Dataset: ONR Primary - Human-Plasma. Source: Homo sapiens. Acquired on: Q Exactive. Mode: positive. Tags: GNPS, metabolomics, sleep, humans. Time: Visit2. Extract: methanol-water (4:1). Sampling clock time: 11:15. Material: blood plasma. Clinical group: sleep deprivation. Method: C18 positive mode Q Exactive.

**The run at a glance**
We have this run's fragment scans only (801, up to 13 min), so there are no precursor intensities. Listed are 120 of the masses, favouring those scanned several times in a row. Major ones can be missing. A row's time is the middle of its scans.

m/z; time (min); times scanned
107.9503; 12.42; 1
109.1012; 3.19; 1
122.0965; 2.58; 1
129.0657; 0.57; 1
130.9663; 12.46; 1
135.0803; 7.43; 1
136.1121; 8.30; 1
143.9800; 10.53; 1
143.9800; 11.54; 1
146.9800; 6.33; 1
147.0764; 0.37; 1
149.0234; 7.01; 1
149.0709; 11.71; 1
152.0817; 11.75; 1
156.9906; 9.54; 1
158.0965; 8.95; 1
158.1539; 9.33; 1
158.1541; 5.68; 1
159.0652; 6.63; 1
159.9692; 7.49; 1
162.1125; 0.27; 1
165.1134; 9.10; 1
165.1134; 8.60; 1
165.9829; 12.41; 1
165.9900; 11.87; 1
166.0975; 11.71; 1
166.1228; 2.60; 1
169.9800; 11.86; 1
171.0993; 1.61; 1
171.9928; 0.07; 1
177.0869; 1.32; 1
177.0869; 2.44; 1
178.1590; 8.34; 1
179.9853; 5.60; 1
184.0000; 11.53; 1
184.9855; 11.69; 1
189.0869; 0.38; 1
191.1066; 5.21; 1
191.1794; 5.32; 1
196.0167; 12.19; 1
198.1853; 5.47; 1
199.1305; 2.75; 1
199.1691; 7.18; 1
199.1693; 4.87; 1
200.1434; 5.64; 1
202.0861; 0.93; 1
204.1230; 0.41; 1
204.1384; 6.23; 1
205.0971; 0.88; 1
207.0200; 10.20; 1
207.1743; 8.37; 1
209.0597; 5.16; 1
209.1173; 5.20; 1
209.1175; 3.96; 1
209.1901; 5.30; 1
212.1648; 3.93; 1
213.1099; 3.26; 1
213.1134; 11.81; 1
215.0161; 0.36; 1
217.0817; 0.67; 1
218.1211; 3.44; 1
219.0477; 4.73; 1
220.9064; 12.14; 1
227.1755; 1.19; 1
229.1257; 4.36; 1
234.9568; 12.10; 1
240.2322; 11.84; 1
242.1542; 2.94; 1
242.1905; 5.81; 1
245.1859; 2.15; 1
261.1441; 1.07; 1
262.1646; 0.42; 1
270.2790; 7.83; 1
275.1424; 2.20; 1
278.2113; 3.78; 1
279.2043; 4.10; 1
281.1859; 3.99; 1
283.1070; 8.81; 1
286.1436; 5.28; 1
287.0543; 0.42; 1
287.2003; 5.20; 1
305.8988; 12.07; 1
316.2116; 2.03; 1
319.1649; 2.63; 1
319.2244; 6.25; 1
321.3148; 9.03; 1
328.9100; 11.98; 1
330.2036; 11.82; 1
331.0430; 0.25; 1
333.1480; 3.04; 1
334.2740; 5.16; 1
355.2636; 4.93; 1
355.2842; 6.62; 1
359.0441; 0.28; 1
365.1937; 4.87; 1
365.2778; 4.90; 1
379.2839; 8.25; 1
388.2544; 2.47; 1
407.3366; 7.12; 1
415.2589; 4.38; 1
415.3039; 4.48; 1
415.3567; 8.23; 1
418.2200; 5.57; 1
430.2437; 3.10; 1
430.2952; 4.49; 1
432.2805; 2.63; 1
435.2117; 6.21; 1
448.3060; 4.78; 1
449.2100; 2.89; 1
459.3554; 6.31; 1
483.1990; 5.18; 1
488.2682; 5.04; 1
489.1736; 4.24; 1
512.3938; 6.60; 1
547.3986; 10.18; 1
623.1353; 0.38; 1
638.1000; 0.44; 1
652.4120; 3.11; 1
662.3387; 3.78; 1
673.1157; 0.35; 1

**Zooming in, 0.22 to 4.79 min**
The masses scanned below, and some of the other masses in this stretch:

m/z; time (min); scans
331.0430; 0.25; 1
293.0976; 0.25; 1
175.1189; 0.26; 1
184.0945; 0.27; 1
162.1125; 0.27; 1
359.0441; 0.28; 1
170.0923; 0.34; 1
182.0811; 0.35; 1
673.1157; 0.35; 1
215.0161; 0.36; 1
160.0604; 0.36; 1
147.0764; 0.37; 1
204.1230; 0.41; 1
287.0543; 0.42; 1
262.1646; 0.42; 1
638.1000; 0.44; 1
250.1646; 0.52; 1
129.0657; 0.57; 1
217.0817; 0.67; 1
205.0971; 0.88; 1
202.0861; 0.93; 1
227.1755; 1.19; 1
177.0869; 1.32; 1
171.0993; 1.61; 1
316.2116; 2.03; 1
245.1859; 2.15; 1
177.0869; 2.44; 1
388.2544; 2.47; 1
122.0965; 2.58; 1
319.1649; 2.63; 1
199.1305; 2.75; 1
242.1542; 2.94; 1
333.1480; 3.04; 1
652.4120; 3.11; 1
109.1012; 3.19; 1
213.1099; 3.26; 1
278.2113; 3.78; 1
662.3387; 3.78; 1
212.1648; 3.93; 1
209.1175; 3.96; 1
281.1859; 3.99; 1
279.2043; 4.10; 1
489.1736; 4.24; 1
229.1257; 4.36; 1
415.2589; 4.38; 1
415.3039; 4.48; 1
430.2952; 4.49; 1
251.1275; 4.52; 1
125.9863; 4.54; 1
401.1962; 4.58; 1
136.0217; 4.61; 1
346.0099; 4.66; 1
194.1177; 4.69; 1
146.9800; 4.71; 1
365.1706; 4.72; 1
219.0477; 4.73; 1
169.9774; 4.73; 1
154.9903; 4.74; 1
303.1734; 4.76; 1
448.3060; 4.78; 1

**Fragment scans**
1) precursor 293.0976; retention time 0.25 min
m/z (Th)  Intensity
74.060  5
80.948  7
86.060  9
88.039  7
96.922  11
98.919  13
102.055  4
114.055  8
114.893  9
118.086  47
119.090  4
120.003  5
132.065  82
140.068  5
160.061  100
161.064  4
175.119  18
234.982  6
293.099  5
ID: C10H16N2O8, seen as [M+H]+; assigned to EDTA, O=C(O)CN(CCN(CC(=O)O)CC(=O)O)CC(=O)O. Likely class: Carboxylic acids and derivatives.
Annotated peaks: m/z 293.099 precursor; m/z 160.061 C6H10NO4+ loss of C4H7NO4; m/z 132.065 C5H10NO3+ loss of C5H7NO5; m/z 118.086 C5H12NO2+ loss of C5H5NO6; m/z 114.055 C5H8NO2+ loss of C5H9NO6; m/z 88.039 C3H6NO2+; m/z 86.060 C4H8NO+; m/z 74.060 C3H8NO+
Structure candidates for C10H16N2O8 [M+H]+, most likely first: EDTA, O=C(O)CN(CCN(CC(=O)O)CC(=O)O)CC(=O)O: 92%; none of these: 8%

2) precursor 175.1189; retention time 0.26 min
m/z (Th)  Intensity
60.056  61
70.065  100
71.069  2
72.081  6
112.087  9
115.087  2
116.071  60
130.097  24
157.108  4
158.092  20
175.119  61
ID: Neutral formula C6H14N4O2 ([M+H]+); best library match Arginine, SMILES N=C(N)NCCCC(N)C(=O)O. Isomers are not excluded. Class: Organic acids and derivatives / Carboxylic acids and derivatives.
Annotated peaks: m/z 175.119 precursor; m/z 158.092 C6H12N3O2+ loss of NH3; m/z 157.108 C6H13N4O+ loss of H2O; m/z 130.097 C5H12N3O+ loss of CH3NO; m/z 116.071 C5H10NO2+ loss of CH5N3; m/z 115.087 C5H11N2O+ loss of CH4N2O; m/z 112.087 C5H10N3+ loss of CH5NO2; m/z 72.081 C4H10N+ loss of C2H5N3O2; m/z 70.065 C4H8N+ loss of C2H7N3O2

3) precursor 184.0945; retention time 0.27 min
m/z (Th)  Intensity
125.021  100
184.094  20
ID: [M+Na]+ of C7H15NO3; a weak lead is Carnitine, C[N+](C)(C)CC(O)CC(=O)O or something close to it.
Annotated peaks: m/z 184.094 precursor; m/z 125.021 C4H6NaO3+ loss of C3H9N
Structure candidates for C7H16NO3 [M+Na]+, most likely first: Carnitine, C[N+](C)(C)CC(O)CC(=O)O: 30%; none of these: 70%

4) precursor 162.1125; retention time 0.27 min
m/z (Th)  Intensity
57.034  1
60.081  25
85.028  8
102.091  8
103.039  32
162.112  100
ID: Appears at about the same time as scan 3, and the two masses fit one molecule, C7H15NO3, as [M+Na]+ there and [M+H]+ here. So this ion is probably C7H16NO3+.
Annotated peaks: m/z 162.112 precursor; m/z 103.039 C4H7O3+ loss of C3H9N; m/z 102.091 C5H12NO+ loss of C2H4O2; m/z 85.028 C4H5O2+; m/z 60.081 C3H10N+ loss of C4H6O3

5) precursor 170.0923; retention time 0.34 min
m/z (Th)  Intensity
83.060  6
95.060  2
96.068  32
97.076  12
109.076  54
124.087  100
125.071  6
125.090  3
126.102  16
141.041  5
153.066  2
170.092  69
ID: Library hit: 3-methylhistidine; C7H11N3O2; [M+H]+; n1(C)cncc1CC(N)C(=O)O. Ambiguous: 1-Methyl-L-histidine (Cn1cnc(CC(N)C(=O)O)c1) fits too. Belongs to Organic acids and derivatives > Carboxylic acids and derivatives.
Annotated peaks: m/z 170.092 precursor; m/z 153.066 C7H9N2O2+ loss of NH3; m/z 126.102 C6H12N3+ loss of CO2; m/z 125.071 C6H9N2O+ loss of CH3NO; m/z 124.087 C6H10N3+ loss of CH2O2; m/z 109.076 C6H9N2+ loss of CH3NO2; m/z 97.076 C5H9N2+ loss of C2H3NO2; m/z 95.060 C5H7N2+ loss of C2H5NO2; m/z 83.060 C4H7N2+ loss of C3H5NO2

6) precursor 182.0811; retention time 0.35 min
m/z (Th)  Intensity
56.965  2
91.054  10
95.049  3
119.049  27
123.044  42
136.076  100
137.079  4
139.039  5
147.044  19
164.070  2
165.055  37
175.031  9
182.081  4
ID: Neutral formula C9H11NO3 ([M+H]+); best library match Tyrosine, SMILES NC(Cc1ccc(O)cc1)C(=O)O. Compound class: Organic acids and derivatives / Carboxylic acids and derivatives.
Annotated peaks: m/z 182.081 precursor; m/z 165.055 C9H9O3+ loss of NH3; m/z 147.044 C9H7O2+ loss of H2O + NH3; m/z 136.076 C8H10NO+ loss of CH2O2; m/z 123.044 C7H7O2+ loss of C2H5NO; m/z 119.049 C8H7O+ loss of CH5NO2; m/z 95.049 C6H7O+ loss of C3H5NO2; m/z 91.054 C7H7+ loss of C2H5NO3

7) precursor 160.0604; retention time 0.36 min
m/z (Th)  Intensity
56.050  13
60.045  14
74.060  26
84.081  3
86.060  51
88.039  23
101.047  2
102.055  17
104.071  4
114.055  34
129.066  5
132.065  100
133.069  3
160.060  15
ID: Composition C6H10NO4+; not identified further. Likely class: Carboxylic acids and derivatives. Possibly formed in the source.
Annotated peaks: m/z 160.060 precursor; m/z 132.065 C5H10NO3+ loss of CO; m/z 114.055 C5H8NO2+ loss of CH2O2; m/z 102.055 C4H8NO2+ loss of C2H2O2; m/z 88.039 C3H6NO2+ loss of C3H4O2; m/z 86.060 C4H8NO+ loss of C2H2O3; m/z 74.060 C3H8NO+ loss of C3H2O3; m/z 60.045 C2H6NO+ loss of C4H4O3; m/z 56.050 C3H6N+ loss of C3H4O4

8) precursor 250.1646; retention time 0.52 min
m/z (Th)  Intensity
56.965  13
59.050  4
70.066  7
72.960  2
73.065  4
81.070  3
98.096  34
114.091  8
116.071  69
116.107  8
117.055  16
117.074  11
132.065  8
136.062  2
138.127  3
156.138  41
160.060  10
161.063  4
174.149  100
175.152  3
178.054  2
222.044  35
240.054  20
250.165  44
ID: C11H24NO5+; most likely C11H23NO5 as [M+H]+. No structure assigned.
Annotated peaks: m/z 250.165 precursor; m/z 174.149 C9H20NO2+ loss of C2H4O3; m/z 156.138 C9H18NO+ loss of C2H6O4; m/z 132.065 C5H10NO3+ loss of C6H14O2; m/z 117.055 C5H9O3+ loss of C6H15NO2; m/z 116.107 C6H14NO+ loss of C5H10O4; m/z 116.071 C5H10NO2+ loss of C6H14O3; m/z 114.091 C6H12NO+ loss of C5H12O4; m/z 98.096 C6H12N+ loss of C5H12O5; m/z 70.066 C4H8N+ loss of C7H16O5; m/z 59.050 C3H7O+ loss of C8H17NO4

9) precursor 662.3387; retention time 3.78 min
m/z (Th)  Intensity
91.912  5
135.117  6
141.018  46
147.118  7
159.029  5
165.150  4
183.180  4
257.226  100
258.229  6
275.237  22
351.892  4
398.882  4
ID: [M+NH4]+ of C31H48O14; a weak lead is CC12CCC(OC3OC(C(=O)O)C(O)C(O)C3O)CC1CCC1C2CCC2(C)C(OC3OC(C(=O)O)C(O)C(O)C3O)CCC12 or something close to it. Likely class: Steroids and steroid derivatives.
Annotated peaks: m/z 275.237 C19H31O+; m/z 257.226 C19H29+; m/z 159.029 C6H7O5+; m/z 147.118 C11H15+; m/z 141.018 C6H5O4+; m/z 135.117 C10H15+

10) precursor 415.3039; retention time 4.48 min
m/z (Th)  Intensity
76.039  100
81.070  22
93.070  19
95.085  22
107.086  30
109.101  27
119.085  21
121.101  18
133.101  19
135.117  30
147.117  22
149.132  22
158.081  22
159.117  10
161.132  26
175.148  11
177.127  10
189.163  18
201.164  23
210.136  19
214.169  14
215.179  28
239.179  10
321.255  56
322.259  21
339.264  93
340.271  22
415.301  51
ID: Tentative composition C26H40NO3+. The selected precursor is its M+1 isotope peak.

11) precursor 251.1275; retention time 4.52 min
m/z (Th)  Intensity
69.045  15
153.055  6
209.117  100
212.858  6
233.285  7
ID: Composition C14H19O4+; not identified further.
Annotated peaks: m/z 209.117 C12H17O3+ loss of C2H2O; m/z 153.055 C8H9O3+ loss of C6H10O
Structure candidates, most likely first: CCCCCc1oc(CCC(=O)O)c(C(=O)O)c1C as [M+H-H2O]+: 22%; Trichorin B, COc1ccc(C=C(C)C)c(OC(C)=O)c1OC as [M+H]+: 9%; (2-butyl-2-methyl-1,3-benzodioxol-5-yl) acetate, CCCCC1(C)Oc2ccc(OC(C)=O)cc2O1 as [M+H]+: 3%; none of these: 66%

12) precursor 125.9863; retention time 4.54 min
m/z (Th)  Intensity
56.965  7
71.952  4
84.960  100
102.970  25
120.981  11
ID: Likely calcium adduct ion: CaC3H4NO2+.

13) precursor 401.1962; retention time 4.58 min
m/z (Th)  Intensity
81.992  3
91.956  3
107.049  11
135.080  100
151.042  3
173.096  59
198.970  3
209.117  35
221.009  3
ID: C23H29O6+; most likely C23H28O6 as [M+H]+. No structure assigned. Likely class: Benzene and substituted derivatives.
Annotated peaks: m/z 209.117 C12H17O3+ loss of C11H12O3; m/z 173.096 C12H13O+; m/z 135.080 C9H11O+; m/z 107.049 C7H7O+

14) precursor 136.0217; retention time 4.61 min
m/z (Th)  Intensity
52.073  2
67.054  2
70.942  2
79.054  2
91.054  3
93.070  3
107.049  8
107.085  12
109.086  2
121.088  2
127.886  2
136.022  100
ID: Tentative composition C7H6NS+.

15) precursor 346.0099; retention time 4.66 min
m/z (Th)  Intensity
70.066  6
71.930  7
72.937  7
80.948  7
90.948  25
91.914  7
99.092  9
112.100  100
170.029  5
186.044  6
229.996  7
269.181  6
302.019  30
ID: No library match. No formula scored well. Mass differences fit CO2 to 302.019. Small ions: 99.092 C5H11N2+, 70.066 C4H8N+.

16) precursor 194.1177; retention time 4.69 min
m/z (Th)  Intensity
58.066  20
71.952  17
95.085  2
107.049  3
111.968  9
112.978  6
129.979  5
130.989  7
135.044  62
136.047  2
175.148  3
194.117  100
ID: C11H16NO2+; most likely C11H16NO2 as [M]+. No structure assigned.
Annotated peaks: m/z 194.117 precursor; m/z 135.044 C8H7O2+ loss of C3H9N; m/z 107.049 C7H7O+ loss of C4H9NO; m/z 58.066 C3H8N+ loss of C8H8O2
Structure candidates for C11H16NO2 [M]+, most likely first: (4-carboxyphenyl)methyl-trimethylazanium, C[N+](C)(C)Cc1ccc(C(=O)O)cc1: 48%; (3-carboxyphenyl)methyl-trimethylazanium, C[N+](C)(C)Cc1cccc(C(=O)O)c1: 3%; none of these: 49%

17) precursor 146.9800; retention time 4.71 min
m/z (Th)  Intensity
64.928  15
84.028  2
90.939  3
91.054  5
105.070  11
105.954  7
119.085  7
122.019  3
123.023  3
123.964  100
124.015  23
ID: Likely inorganic or metal-containing ion. A better scan would help confirm this.

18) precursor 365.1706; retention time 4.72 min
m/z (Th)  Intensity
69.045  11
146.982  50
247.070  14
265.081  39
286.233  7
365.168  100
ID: Tentative composition C14H31NaO7P+. A better scan would help confirm this.
Annotated peaks: m/z 365.168 precursor; m/z 265.081 C8H19NaO6P+ loss of C6H12O; m/z 247.070 C8H17NaO5P+ loss of C6H14O2; m/z 146.982 C2H5NaO4P+
Structure candidates for C14H31O7P [M+Na]+, most likely first: bis(2-butoxyethyl) 2-hydroxyethyl phosphate, CCCCOCCOP(=O)(OCCO)OCCOCCCC: 45%; none of these: 55%

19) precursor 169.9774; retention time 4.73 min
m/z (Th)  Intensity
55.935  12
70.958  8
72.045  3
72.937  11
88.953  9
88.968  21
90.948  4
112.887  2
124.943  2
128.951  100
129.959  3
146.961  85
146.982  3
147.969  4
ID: Likely inorganic or metal-containing ion.

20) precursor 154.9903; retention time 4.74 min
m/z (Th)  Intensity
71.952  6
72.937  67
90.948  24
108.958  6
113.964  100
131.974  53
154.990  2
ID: Likely inorganic or metal-containing ion.

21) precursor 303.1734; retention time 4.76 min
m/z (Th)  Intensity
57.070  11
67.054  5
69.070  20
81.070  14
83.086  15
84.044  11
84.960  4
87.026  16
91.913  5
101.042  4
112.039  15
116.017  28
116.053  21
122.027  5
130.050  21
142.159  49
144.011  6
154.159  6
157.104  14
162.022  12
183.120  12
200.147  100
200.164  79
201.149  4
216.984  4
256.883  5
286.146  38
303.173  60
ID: [M+H]+ of C14H26N2O3S; probably 2-[(2-octyl-1,3-thiazolidine-4-carbonyl)amino]acetic acid, CCCCCCCCC1NC(C(=O)NCC(=O)O)CS1 or a near isomer. Likely class: Carboxylic acids and derivatives.
Annotated peaks: m/z 303.173 precursor; m/z 286.146 C14H24NO3S+ loss of NH3; m/z 200.164 C11H22NO2+ loss of C3H5NOS; m/z 200.147 C11H22NS+ loss of C3H5NO3; m/z 183.120 C11H19S+ loss of C3H8N2O3; m/z 162.022 C5H8NO3S+ loss of C9H19N; m/z 157.104 C9H17S+ loss of C5H10N2O3; m/z 154.159 C10H20N+ loss of C4H7NO3S; m/z 144.011 C5H6NO2S+ loss of C9H21NO; m/z 142.159 C9H20N+ loss of C5H7NO3S; m/z 130.050 C5H8NO3+ loss of C9H19NS; m/z 122.027 C3H8NO2S+ loss of C11H19NO; m/z 116.053 C5H10NS+ loss of C9H17NO3; m/z 116.017 C4H6NOS+ loss of C10H21NO2; m/z 112.039 C5H6NO2+ loss of C9H21NOS; m/z 101.042 C5H9S+; m/z 87.026 C4H7S+; m/z 84.044 C4H6NO+; m/z 83.086 C6H11+; m/z 81.070 C6H9+; m/z 69.070 C5H9+; m/z 67.054 C5H7+; m/z 57.070 C4H9+

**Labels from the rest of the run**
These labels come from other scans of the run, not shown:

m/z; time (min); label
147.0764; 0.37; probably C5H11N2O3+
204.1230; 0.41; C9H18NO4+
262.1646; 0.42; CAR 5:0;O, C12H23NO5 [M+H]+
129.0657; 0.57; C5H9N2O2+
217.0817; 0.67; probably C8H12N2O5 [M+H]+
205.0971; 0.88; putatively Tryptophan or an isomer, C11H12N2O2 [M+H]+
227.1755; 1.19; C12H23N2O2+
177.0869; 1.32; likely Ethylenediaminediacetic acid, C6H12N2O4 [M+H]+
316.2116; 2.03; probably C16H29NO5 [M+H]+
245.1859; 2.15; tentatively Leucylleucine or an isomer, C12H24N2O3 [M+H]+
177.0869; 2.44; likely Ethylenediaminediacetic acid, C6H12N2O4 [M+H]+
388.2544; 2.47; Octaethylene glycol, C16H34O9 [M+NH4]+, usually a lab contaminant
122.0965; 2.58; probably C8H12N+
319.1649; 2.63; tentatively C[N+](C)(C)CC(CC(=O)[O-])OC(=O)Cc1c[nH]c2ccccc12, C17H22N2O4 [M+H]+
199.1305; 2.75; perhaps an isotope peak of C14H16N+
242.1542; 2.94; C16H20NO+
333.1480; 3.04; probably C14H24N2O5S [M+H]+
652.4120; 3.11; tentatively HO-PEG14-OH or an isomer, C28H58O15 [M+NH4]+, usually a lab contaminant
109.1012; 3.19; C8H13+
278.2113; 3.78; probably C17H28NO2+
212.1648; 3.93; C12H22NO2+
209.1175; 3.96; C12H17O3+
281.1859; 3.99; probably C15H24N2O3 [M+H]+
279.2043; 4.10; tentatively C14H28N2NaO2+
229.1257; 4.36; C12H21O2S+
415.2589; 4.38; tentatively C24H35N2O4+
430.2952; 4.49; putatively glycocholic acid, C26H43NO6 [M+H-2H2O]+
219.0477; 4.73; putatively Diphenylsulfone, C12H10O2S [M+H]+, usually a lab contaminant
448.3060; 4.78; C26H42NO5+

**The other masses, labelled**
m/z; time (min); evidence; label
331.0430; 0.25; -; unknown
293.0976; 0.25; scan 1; EDTA, C10H16N2O8 [M+H]+, usually a lab contaminant
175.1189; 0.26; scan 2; putatively Arginine, C6H14N4O2 [M+H]+
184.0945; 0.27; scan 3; tentatively Carnitine or an isomer, C7H15NO3 [M+Na]+
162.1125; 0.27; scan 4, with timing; probably [M+H]+ of the molecule that gives 184.0945 (tentatively Carnitine or an isomer)
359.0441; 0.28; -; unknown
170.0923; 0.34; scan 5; putatively 3-methylhistidine or an isomer, C7H11N3O2 [M+H]+
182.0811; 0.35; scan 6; putatively Tyrosine, C9H11NO3 [M+H]+
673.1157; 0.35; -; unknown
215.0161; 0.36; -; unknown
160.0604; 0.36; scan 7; C6H10NO4+
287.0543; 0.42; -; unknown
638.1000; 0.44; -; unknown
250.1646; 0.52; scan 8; probably C11H23NO5 [M+H]+
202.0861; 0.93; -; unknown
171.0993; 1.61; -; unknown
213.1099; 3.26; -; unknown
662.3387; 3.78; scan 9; tentatively CC12CCC(OC3OC(C(=O)O)C(O)C(O)C3O)CC1CCC1C2CCC2(C)C(OC3OC(C(=O)O)C(O)C(O)C3O)CCC12 or an isomer, C31H48O14 [M+NH4]+
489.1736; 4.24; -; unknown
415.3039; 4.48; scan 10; perhaps an isotope peak of C26H40NO3+
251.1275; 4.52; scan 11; C14H19O4+
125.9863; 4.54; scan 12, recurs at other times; probably a calcium adduct ion (perhaps background, or a peak's tail)
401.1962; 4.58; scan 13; probably C23H28O6 [M+H]+
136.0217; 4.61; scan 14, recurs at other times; tentatively C7H6NS+ (perhaps background, or a peak's tail)
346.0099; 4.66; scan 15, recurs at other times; unknown (perhaps background, or a peak's tail)
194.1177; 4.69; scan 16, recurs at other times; probably C11H16NO2 [M]+ (perhaps background, or a peak's tail)
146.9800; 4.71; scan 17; probably an inorganic or metal-containing ion
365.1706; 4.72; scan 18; tentatively C14H31NaO7P+
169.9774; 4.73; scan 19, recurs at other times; probably an inorganic or metal-containing ion (perhaps background, or a peak's tail)
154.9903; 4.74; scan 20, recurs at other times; probably an inorganic or metal-containing ion (perhaps background, or a peak's tail)
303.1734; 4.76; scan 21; likely 2-[(2-octyl-1,3-thiazolidine-4-carbonyl)amino]acetic acid or an isomer, C14H26N2O3S [M+H]+

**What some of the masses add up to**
- At 0.27 min, 2 masses probably come from one molecule, tentatively Carnitine or an isomer (C7H15NO3): 184.0945 [M+Na]+ and 162.1125 [M+H]+.